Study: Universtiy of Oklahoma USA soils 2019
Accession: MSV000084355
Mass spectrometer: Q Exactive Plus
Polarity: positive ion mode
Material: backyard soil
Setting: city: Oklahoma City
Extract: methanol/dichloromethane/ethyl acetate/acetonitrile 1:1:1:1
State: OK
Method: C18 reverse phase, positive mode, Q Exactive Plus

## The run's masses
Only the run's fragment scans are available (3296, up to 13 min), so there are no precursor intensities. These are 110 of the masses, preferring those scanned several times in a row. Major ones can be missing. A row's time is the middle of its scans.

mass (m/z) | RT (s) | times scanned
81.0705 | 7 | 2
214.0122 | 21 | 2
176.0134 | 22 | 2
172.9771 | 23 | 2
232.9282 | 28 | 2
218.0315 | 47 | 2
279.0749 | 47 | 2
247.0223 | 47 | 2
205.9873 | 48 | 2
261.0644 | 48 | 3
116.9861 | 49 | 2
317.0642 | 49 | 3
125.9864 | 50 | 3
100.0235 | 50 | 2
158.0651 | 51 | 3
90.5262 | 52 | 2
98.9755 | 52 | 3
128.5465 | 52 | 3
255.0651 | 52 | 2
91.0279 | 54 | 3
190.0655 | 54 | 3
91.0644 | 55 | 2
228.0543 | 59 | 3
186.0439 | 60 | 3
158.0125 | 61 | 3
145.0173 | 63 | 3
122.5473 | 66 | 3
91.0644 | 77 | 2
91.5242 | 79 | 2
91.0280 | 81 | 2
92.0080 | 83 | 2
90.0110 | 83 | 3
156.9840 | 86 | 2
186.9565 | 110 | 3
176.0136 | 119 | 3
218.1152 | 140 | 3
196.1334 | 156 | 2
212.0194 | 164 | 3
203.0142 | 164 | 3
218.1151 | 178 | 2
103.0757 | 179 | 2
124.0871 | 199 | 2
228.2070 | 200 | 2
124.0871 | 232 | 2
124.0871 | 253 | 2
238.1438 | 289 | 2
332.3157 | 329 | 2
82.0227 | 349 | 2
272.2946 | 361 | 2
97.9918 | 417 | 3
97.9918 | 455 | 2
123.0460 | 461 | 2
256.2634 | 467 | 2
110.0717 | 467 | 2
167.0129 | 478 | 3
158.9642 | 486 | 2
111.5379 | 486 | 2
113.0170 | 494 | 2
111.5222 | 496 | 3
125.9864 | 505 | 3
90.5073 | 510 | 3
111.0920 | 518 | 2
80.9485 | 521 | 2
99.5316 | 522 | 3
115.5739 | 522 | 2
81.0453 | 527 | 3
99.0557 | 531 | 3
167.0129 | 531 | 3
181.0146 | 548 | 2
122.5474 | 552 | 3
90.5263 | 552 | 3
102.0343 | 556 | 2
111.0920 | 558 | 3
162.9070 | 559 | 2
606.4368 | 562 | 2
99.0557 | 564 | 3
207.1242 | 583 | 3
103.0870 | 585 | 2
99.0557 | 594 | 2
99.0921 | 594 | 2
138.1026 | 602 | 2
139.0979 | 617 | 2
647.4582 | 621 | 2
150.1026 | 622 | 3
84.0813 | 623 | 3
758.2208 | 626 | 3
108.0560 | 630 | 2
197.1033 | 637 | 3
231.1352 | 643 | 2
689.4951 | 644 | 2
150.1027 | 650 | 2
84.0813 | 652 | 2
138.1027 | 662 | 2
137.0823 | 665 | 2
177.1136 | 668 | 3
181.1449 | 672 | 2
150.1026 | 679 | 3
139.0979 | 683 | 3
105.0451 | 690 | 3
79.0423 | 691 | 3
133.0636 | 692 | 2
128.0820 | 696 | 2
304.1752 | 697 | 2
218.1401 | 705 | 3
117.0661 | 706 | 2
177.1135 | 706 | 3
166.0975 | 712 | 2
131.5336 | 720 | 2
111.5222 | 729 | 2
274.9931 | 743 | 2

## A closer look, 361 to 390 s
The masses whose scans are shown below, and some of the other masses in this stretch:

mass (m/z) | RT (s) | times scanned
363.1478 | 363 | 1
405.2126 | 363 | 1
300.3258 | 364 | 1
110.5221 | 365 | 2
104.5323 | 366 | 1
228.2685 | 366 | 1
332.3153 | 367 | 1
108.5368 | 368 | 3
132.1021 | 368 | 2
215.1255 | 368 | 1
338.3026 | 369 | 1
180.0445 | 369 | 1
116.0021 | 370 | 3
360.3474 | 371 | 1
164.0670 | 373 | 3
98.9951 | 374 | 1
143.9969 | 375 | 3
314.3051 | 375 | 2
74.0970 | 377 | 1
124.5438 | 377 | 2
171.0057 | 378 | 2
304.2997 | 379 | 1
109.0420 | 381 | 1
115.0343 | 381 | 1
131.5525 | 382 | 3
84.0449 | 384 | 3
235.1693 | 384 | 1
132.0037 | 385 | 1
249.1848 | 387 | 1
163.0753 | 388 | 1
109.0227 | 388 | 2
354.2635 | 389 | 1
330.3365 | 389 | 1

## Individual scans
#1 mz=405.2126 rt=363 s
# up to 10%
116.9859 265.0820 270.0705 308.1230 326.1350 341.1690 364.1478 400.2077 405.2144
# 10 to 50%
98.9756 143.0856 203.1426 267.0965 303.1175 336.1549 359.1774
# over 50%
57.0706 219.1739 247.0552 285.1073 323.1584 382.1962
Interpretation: By mass alone: 143.0856 C11H11+, 57.0706 C4H9+. No formula scored well. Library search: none.

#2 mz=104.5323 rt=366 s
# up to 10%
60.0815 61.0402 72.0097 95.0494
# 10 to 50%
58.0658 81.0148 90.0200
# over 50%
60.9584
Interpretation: No formula scored well. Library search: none.

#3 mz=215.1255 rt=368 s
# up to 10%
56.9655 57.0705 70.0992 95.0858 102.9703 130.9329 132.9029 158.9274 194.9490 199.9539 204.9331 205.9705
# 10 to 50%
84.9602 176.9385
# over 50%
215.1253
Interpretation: Reads as inorganic or metal-containing ion. Confidence 0.80.

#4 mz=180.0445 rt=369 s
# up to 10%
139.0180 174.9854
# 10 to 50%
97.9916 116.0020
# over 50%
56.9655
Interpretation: Likely calcium adduct ion: CaC6H10N3O+. Confidence 0.59.

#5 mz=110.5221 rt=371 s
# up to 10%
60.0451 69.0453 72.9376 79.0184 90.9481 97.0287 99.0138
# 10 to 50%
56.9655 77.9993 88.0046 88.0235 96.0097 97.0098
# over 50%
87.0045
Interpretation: No formula scored well. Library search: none.

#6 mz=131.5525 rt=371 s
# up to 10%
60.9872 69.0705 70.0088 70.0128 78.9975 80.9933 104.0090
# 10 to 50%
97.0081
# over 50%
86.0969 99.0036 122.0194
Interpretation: No formula scored well. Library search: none.

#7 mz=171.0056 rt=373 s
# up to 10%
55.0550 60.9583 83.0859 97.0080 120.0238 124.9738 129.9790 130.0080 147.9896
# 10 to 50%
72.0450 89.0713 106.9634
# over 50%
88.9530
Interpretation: Tentative composition C8H4NaO3+. This ion alone may not settle the call. Much of the strong signal is not assigned to this ion.

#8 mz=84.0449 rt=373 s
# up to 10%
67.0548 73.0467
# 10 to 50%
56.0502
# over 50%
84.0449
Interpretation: Likely formula C4H5NO ([M+H]+, ion C4H6NO+). This scan alone may not settle the call. Confidence 0.75.
Peaks: 56.0502 C3H6N+ (loss of CO); 84.0449 C4H6NO+ precursor

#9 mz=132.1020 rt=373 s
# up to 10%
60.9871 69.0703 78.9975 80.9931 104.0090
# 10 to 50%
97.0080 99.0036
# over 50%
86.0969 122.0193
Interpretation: Likely formula C6H13NO2 ([M+H]+, ion C6H14NO2+). Much of the strong signal is not assigned to this ion.

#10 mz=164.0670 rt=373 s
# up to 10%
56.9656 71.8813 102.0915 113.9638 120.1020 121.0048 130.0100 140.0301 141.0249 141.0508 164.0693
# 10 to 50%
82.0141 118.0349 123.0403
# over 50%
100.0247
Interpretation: Likely magnesium adduct ion: MgC6H10N3O+. Confidence 0.56.

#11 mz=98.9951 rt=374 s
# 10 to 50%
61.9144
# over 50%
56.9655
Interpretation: Reads as inorganic or metal-containing ion. This scan alone may not settle the call. Confidence 0.78.

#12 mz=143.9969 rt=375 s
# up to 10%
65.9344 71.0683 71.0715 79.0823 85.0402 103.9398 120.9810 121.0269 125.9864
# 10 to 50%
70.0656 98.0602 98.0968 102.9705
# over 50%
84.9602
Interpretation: Reads as inorganic or metal-containing ion. This scan alone may not settle the call. Confidence 0.78.

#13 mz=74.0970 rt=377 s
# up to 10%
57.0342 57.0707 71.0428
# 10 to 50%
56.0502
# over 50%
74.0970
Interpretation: Tentative composition C4H12N+.

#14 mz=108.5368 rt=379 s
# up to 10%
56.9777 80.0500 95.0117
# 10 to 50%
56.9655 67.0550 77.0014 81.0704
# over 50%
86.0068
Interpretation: No formula scored well. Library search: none.

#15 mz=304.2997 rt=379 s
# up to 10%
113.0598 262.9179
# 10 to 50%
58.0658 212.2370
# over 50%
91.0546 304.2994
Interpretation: Tentatively Benzododecinium, CCCCCCCCCCCC[N+](C)(C)Cc1ccccc1 or a related isomer (C21H38N, [M]+). Confidence 0.63. Class: Benzene and substituted derivatives.
Peaks: 58.0658 C3H8N+; 91.0546 C7H7+; 212.2370 C14H30N+ (loss of C7H8); 304.2994 C21H38N+ precursor

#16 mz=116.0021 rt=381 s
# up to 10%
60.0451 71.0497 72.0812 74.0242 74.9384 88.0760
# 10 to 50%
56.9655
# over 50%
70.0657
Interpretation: No formula scored well. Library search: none.

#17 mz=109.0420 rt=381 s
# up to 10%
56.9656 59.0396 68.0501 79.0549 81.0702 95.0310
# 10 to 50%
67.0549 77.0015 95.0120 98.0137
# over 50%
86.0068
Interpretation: No formula scored well. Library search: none.

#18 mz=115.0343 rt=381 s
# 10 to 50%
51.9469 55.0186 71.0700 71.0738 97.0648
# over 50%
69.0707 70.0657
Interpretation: No formula scored well. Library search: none.

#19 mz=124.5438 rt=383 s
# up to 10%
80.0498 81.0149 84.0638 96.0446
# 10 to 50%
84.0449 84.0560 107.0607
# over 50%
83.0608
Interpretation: No formula scored well. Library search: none.

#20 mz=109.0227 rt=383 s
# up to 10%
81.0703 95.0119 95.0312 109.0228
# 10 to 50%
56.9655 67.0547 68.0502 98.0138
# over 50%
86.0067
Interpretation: No formula scored well. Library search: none.

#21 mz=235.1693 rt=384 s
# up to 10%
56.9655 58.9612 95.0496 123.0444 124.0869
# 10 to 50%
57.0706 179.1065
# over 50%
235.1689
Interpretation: Tentatively 3,5-Ditert-butyl-4-hydroxybenzaldehyde, CC(C)(C)c1cc(C=O)cc(C(C)(C)C)c1O or a related isomer (C15H22O2, [M+H]+). Confidence 0.58.
Peaks: 57.0706 C4H9+ (loss of C11H14O2); 123.0444 C7H7O2+ (loss of C8H16); 179.1065 C11H15O2+ (loss of C4H8); 235.1689 C15H23O2+ precursor
Ranked candidates for C15H22O2 [M+H]+: 0.45 3,5-Ditert-butyl-4-hydroxybenzaldehyde, CC(C)(C)c1cc(C=O)cc(C(C)(C)C)c1O; 0.06 3,5-Di-tert-butylsalicylaldehyde, CC(C)(C)c1cc(C=O)c(O)c(C(C)(C)C)c1; 0.49 none of these

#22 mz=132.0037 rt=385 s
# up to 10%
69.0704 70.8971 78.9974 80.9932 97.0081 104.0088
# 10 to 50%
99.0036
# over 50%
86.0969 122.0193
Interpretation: Likely magnesium adduct ion: MgC4H5O2Na+. Confidence 0.94.

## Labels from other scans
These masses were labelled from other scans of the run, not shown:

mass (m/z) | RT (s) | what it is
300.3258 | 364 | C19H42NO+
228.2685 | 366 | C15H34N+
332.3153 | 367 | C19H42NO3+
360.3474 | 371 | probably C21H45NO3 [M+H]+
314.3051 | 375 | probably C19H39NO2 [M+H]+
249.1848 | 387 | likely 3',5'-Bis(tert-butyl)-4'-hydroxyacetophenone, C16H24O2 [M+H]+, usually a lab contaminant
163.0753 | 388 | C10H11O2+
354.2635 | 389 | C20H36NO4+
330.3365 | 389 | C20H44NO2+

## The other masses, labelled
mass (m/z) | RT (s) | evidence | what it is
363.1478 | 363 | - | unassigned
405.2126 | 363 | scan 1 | unassigned
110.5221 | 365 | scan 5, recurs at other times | unassigned (perhaps background, or a peak's tail)
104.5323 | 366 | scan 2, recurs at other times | unassigned (perhaps background, or a peak's tail)
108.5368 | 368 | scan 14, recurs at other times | unassigned (perhaps background, or a peak's tail)
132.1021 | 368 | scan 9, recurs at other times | probably C6H13NO2 [M+H]+ (the spectrum may be mixed) (perhaps background, or a peak's tail)
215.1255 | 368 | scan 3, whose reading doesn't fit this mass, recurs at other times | unassigned (perhaps background, or a peak's tail)
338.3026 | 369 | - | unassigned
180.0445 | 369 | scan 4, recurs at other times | probably a calcium adduct ion (perhaps background, or a peak's tail)
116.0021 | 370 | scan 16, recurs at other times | unassigned (perhaps background, or a peak's tail)
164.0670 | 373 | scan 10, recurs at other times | probably a magnesium adduct ion (perhaps background, or a peak's tail)
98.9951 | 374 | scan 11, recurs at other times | probably an inorganic or metal-containing ion (perhaps background, or a peak's tail)
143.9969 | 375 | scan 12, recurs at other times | probably an inorganic or metal-containing ion (perhaps background, or a peak's tail)
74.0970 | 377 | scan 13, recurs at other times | tentatively C4H12N+ (perhaps background, or a peak's tail)
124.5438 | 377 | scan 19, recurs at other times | unassigned (perhaps background, or a peak's tail)
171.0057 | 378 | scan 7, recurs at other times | tentatively C8H4NaO3+ (the spectrum may be mixed) (perhaps background, or a peak's tail)
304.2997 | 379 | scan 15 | tentatively Benzododecinium or an isomer, C21H38N [M]+, usually a lab contaminant
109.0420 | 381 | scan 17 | unassigned
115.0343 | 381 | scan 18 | unassigned
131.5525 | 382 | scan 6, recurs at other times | unassigned (perhaps background, or a peak's tail)
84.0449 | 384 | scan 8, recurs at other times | probably C4H5NO [M+H]+ (perhaps background, or a peak's tail)
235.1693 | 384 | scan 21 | tentatively 3,5-Ditert-butyl-4-hydroxybenzaldehyde or an isomer, C15H22O2 [M+H]+, usually a lab contaminant
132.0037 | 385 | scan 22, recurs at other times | probably a magnesium adduct ion (perhaps background, or a peak's tail)
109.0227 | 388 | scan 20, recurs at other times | unassigned (perhaps background, or a peak's tail)